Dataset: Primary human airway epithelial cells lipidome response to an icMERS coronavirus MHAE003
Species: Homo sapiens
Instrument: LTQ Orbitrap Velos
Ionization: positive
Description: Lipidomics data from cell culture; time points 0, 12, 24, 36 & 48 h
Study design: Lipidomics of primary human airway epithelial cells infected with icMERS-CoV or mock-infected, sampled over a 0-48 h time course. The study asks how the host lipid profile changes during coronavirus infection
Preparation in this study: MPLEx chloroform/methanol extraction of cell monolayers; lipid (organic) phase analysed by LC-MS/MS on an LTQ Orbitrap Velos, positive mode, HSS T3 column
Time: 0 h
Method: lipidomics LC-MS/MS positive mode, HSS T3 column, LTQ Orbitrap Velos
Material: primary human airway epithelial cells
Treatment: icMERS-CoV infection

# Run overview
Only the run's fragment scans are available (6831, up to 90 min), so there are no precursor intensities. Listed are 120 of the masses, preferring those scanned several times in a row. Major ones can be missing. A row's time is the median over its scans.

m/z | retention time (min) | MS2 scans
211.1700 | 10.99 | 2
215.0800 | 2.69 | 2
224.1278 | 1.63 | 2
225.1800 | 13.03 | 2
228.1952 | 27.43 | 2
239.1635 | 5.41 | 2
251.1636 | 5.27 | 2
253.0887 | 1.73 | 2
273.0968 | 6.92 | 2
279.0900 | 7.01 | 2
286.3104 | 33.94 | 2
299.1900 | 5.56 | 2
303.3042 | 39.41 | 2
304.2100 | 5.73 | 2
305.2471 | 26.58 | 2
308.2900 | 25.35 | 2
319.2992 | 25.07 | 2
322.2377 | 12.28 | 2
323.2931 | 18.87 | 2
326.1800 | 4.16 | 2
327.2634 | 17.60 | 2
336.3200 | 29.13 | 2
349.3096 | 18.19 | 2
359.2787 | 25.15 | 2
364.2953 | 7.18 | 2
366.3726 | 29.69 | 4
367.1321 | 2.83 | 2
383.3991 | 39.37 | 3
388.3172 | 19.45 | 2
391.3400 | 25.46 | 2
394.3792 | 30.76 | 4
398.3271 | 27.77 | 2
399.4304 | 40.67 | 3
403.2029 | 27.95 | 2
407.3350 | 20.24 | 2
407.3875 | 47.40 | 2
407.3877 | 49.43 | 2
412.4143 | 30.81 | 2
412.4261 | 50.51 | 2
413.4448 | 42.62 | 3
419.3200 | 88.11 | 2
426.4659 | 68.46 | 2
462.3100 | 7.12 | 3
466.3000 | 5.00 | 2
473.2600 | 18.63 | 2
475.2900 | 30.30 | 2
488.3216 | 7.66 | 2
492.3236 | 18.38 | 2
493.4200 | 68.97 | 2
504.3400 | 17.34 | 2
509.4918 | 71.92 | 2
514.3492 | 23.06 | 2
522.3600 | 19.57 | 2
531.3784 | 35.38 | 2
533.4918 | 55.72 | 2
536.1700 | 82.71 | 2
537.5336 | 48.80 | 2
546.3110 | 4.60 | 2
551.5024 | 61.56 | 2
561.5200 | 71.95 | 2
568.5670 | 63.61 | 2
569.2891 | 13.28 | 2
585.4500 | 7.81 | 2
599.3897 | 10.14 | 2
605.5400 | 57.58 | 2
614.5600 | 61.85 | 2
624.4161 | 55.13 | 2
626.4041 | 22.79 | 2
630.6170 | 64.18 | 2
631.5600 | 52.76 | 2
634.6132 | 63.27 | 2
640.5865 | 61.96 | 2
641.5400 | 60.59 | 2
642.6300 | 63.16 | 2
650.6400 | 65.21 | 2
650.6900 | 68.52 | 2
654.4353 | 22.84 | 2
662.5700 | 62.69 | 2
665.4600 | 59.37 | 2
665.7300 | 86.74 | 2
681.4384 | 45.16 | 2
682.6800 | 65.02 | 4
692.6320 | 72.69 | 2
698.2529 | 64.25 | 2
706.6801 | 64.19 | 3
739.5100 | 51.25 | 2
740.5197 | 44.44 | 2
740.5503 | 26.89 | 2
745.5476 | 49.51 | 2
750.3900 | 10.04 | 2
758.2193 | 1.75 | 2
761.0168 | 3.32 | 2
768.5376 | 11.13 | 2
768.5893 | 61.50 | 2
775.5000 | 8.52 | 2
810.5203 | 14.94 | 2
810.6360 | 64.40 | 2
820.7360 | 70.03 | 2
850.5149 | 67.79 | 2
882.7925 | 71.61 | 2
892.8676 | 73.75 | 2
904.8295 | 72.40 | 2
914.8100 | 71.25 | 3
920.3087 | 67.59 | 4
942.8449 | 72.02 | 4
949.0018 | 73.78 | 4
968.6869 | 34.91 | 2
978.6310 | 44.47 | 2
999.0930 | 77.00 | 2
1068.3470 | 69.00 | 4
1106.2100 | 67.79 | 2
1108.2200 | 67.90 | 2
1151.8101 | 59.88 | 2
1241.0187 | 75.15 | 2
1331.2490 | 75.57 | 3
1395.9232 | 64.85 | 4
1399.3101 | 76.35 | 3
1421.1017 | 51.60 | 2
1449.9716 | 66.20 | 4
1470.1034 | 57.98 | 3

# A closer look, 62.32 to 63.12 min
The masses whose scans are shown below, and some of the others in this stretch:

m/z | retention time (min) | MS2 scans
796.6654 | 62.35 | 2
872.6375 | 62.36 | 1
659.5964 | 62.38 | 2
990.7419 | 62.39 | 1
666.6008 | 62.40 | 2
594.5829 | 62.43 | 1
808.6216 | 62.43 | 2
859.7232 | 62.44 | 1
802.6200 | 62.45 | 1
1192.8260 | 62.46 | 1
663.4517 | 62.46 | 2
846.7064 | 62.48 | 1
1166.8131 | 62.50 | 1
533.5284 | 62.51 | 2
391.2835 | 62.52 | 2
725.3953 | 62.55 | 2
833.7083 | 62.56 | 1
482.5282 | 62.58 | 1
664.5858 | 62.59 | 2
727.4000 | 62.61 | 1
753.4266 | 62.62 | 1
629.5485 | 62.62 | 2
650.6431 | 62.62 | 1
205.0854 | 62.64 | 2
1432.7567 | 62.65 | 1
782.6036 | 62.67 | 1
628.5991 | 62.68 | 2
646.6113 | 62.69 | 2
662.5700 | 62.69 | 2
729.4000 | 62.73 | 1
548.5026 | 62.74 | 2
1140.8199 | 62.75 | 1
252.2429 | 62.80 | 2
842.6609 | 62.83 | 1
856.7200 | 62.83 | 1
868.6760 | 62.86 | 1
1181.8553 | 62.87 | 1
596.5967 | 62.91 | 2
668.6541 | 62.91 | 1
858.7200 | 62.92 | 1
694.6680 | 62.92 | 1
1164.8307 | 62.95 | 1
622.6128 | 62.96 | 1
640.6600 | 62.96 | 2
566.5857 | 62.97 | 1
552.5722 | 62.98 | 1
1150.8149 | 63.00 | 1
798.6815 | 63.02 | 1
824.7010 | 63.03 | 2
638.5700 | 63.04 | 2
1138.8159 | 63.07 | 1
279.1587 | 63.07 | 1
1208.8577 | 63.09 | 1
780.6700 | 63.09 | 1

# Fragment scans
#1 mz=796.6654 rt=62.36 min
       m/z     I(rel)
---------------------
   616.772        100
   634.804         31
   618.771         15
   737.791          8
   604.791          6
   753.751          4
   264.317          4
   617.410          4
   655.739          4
Composition C47H90NO8+; not identified further. A better scan would help confirm this. Some main peaks are unassigned, so the spectrum may be mixed.

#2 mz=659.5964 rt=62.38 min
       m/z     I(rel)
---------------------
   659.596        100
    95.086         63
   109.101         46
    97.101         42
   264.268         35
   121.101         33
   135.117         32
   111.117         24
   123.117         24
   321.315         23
Fragment formulas: 109.101 C8H13+, 95.086 C7H11+. Ion formula probably C43H79O4+.

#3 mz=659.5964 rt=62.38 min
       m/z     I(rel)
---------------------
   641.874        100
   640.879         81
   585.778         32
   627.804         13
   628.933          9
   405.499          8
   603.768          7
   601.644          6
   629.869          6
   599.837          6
Likely inorganic or metal-containing ion. Estimated probability 0.65.

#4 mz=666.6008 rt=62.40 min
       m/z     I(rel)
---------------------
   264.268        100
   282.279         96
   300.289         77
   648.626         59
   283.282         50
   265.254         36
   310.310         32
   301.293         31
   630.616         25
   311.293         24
Formula candidates: C41H80NO5+ 0.48.

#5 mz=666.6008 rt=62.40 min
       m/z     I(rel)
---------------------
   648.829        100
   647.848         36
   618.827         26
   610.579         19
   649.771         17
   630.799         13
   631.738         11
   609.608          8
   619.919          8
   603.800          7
Likely inorganic or metal-containing ion. Estimated probability 0.65.

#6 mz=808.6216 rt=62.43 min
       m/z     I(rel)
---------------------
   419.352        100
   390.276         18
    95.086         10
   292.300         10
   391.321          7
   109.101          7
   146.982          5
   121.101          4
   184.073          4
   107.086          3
Ion formula probably C47H87NO7P+. Estimated probability 0.83.

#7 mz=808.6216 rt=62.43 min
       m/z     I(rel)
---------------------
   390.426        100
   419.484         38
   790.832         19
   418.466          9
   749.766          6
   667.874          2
Ion formula probably C47H87NO7P+. A better scan would help confirm this. Some main peaks are unassigned, so the spectrum may be mixed.

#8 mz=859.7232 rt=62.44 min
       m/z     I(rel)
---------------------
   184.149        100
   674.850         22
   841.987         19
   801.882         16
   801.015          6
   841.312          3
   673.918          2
Ion formula probably C49H100N2O7P+. A better scan would help confirm this. Some main peaks are unassigned, so the spectrum may be mixed.

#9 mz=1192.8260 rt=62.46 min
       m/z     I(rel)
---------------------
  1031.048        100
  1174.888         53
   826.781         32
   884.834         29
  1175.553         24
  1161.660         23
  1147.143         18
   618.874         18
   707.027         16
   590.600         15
Ion formula probably C60H110N11O13+.

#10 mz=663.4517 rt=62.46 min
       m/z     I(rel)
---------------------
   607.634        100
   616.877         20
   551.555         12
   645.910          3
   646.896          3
Composition C42H64O4P+; not identified further. A better scan would help confirm this. Some main peaks are unassigned, so the spectrum may be mixed.

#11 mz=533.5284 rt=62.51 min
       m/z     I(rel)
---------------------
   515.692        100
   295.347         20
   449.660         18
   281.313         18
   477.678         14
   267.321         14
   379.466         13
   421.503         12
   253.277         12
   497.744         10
Ion formula probably C36H69O2+. Some main peaks are unassigned, so the spectrum may be mixed.

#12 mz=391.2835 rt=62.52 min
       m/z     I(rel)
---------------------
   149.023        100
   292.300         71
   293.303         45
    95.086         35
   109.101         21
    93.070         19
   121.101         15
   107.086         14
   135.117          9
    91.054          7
Assigned ions: 149.023 C8H5O3+, 109.101 C8H13+, 95.086 C7H11+, 93.070 C7H9+. Likely formula C24H38O4 ([M+H]+, ion C24H39O4+). Estimated probability 0.75.

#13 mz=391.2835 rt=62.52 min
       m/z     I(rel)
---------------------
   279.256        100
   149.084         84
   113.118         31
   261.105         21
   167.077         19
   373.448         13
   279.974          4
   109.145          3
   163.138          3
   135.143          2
Ion formula probably C24H39O4+. A better scan would help confirm this. Some main peaks are unassigned, so the spectrum may be mixed.

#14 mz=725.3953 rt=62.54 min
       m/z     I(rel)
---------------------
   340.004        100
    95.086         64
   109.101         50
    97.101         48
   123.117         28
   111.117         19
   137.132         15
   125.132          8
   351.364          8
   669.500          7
By mass alone: 123.117 C9H15+, 111.117 C8H15+, 109.101 C8H13+, 97.101 C7H13+, 95.086 C7H11+.

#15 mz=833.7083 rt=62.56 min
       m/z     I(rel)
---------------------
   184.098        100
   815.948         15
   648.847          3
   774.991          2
Composition C47H98N2O7P+; not identified further. A better scan would help confirm this.

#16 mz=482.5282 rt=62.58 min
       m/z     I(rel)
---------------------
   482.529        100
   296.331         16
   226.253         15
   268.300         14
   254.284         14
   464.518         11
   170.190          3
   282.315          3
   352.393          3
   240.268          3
Fragments: 296.331 C20H42N+, 268.300 C18H38N+, 254.284 C17H36N+, 226.253 C15H32N+. Likely formula C32H67NO ([M+H]+, ion C32H68NO+). Estimated probability 0.95.
Ranked candidates for C32H67NO [M+H]+: CCCCCCCCCCCCCCCCCC[NH+]([O-])CCCCCCCCCCCCCC (in silico) (0.07); N,N-dihexadecylhydroxylamine, CCCCCCCCCCCCCCCCN(O)CCCCCCCCCCCCCCCC (0.06); not listed (0.87)

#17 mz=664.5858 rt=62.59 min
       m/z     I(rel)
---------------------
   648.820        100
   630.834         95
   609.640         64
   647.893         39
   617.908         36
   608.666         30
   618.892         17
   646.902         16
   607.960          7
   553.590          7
Likely inorganic or metal-containing ion. Estimated probability 0.65.

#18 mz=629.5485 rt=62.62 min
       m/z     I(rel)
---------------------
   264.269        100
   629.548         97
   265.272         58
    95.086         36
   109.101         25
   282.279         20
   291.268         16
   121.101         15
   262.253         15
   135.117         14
Likely inorganic or metal-containing ion. A better scan would help confirm this. Estimated probability 0.78.

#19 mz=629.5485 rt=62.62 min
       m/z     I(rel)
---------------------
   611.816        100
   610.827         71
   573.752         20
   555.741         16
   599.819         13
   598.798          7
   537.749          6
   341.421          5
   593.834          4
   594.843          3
Likely inorganic or metal-containing ion. Estimated probability 0.65.

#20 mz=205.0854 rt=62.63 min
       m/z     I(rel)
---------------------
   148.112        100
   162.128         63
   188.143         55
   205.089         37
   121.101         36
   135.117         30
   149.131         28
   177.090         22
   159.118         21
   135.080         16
Precursor loses CO to 177.090. Ion formula probably C12H13O3+. The call may need more than this one scan.

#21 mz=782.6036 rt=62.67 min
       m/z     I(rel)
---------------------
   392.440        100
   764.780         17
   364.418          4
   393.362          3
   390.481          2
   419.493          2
Ion formula probably C45H85NO7P+. A better scan would help confirm this.

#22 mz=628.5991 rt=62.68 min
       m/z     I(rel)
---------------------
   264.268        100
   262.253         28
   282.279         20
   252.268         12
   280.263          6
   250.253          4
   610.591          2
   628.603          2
Assigned product ions: 264.268 C18H34N+, 262.253 C18H32N+. Composition C42H78NO2+; not identified further. Estimated probability 0.99. Class: Sphingolipids.

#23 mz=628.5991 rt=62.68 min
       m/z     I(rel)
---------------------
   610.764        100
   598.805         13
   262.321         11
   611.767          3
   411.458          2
Likely inorganic or metal-containing ion. Estimated probability 0.80.

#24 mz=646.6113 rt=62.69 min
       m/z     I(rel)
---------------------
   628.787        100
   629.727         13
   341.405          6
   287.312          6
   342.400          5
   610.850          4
Composition C42H80NO3+; not identified further. A better scan would help confirm this. Some main peaks are unassigned, so the spectrum may be mixed.

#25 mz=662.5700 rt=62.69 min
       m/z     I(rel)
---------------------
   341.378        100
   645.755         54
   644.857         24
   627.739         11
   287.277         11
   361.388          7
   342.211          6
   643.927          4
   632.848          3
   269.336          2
Likely formula C41H72O5 ([M+NH4]+, ion C41H76NO5+). A better scan would help confirm this. Estimated probability 0.85.

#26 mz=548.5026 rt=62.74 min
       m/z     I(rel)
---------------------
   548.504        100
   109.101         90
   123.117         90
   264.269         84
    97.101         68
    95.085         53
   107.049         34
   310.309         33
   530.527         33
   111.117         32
Ion formula probably C35H66NO3+. Estimated probability 0.77.

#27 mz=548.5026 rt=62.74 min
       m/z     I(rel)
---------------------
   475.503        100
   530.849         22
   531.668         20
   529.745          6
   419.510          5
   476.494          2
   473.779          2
Likely inorganic or metal-containing ion. Estimated probability 0.65.

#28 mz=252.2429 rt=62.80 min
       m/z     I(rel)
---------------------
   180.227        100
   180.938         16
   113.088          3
Composition C15H30N3+; not identified further. A better scan would help confirm this. Some main peaks are unassigned, so the spectrum may be mixed.

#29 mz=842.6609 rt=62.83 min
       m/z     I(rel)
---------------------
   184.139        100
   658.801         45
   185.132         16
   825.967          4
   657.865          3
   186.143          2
Ion formula probably C48H93NO8P+. A better scan would help confirm this.

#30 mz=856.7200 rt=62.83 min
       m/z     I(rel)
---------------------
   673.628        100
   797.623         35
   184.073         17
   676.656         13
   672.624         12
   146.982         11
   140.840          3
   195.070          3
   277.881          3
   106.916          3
Precursor loses C6H12O6 to 676.656. Ion formula probably C49H99N3O6P+. This ion alone may not settle the call. Estimated probability 0.60.

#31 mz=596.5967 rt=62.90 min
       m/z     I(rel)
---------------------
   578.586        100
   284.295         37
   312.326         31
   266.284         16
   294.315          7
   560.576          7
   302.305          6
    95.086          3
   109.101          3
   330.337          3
Assigned ions: 578.586 C38H76NO2+, 284.295 C18H38NO+. Cer 38:0;O2, C38H77NO3, [M+H]+ (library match). Sum composition; the individual chains are not resolved.

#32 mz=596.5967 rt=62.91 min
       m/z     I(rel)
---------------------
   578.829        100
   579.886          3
Ion formula probably C38H78NO3+. Some main peaks are unassigned, so the spectrum may be mixed.

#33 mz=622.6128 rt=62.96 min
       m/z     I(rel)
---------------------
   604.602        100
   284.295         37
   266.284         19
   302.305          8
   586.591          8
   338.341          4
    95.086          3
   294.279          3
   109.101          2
Likely formula C40H79NO3 ([M+H]+, ion C40H80NO3+). Estimated probability 0.99.

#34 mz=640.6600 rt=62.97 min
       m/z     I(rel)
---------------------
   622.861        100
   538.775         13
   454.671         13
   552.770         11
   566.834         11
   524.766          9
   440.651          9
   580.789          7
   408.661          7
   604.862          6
Likely inorganic or metal-containing ion. Estimated probability 0.65.

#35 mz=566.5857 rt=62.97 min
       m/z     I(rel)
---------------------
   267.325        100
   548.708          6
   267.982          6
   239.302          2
Ion formula probably C37H76NO2+. A better scan would help confirm this. Some main peaks are unassigned, so the spectrum may be mixed.

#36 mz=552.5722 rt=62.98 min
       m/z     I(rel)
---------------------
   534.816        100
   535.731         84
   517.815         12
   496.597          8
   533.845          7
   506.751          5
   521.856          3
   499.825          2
Ion formula probably C36H74NO2+. A better scan would help confirm this.

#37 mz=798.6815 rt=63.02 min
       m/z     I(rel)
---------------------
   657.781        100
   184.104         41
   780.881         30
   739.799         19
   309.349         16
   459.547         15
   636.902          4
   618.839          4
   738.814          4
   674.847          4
Ion formula probably C47H92NO8+. This ion alone may not settle the call. Some main peaks are unassigned, so the spectrum may be mixed.

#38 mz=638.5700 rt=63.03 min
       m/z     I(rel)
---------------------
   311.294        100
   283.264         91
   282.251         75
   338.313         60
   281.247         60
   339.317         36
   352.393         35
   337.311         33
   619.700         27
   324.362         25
Composition C39H76NO5+; not identified further. Estimated probability 0.97.

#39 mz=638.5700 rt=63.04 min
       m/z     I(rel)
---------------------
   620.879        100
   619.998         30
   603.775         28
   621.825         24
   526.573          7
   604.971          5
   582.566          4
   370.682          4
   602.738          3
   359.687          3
Composition C39H76NO5+; not identified further. A better scan would help confirm this.

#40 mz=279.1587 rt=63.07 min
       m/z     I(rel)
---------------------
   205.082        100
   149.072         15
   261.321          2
Ion formula probably C16H23O4+. Some main peaks are unassigned, so the spectrum may be mixed.

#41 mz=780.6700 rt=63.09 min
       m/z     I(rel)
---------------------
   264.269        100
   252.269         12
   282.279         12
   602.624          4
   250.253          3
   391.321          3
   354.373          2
Likely formula C47H91NO8 ([M+H-H2O]+, ion C47H90NO7+). Estimated probability 0.99. Class: Sphingolipids.

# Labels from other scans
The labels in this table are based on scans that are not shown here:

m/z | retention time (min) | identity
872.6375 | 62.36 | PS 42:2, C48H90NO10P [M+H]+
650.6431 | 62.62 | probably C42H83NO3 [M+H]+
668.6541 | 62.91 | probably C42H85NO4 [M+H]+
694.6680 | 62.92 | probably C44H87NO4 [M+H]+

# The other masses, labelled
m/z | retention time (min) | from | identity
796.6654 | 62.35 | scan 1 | probably C47H90NO8+ (the spectrum may be mixed)
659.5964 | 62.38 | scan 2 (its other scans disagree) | tentatively C43H79O4+
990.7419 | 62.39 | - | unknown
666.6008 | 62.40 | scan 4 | unknown
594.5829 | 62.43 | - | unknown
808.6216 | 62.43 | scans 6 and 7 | tentatively C47H87NO7P+
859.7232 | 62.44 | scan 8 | tentatively C49H100N2O7P+ (the spectrum may be mixed)
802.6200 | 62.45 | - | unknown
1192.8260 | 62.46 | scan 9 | tentatively C60H110N11O13+
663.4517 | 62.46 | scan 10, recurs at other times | probably C42H64O4P+ (the spectrum may be mixed) (perhaps background, or a peak's tail)
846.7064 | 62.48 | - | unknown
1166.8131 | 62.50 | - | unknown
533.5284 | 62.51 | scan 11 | tentatively C36H69O2+ (the spectrum may be mixed)
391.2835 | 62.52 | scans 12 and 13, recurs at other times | probably C24H38O4 [M+H]+ (perhaps background, or a peak's tail)
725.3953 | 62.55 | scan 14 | unknown
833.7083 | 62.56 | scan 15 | probably C47H98N2O7P+
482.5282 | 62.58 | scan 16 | probably C32H67NO [M+H]+
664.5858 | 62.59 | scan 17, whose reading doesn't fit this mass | unknown
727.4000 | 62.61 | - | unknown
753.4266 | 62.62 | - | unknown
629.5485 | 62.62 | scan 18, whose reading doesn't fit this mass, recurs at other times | unknown (perhaps background, or a peak's tail)
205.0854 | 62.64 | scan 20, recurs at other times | tentatively C12H13O3+ (perhaps background, or a peak's tail)
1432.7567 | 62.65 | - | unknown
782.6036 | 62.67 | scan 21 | tentatively C45H85NO7P+
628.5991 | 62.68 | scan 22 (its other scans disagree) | C42H78NO2+
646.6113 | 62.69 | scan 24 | probably C42H80NO3+ (the spectrum may be mixed)
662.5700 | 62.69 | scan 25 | probably C41H72O5 [M+NH4]+
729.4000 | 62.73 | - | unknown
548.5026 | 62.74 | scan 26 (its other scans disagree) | tentatively C35H66NO3+
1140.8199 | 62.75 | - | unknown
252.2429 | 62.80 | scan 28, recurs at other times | probably C15H30N3+ (the spectrum may be mixed) (perhaps background, or a peak's tail)
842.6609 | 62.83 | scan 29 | tentatively C48H93NO8P+
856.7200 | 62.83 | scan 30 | tentatively C49H99N3O6P+
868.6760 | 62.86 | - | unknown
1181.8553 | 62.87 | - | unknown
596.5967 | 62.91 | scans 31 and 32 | putatively Cer 38:0;O2, C38H77NO3 [M+H]+
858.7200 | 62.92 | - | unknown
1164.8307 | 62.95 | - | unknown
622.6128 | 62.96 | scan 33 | probably C40H79NO3 [M+H]+
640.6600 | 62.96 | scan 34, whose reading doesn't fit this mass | unknown
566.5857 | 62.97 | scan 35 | tentatively C37H76NO2+ (the spectrum may be mixed)
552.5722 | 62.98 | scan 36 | tentatively C36H74NO2+
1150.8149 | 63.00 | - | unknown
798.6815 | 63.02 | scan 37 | tentatively C47H92NO8+ (the spectrum may be mixed)
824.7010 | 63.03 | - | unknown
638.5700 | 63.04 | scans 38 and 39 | C39H76NO5+
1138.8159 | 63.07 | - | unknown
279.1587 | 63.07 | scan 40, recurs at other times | tentatively C16H23O4+ (the spectrum may be mixed) (perhaps background, or a peak's tail)
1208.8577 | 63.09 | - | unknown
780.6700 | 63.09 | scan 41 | probably C47H91NO8 [M+H-H2O]+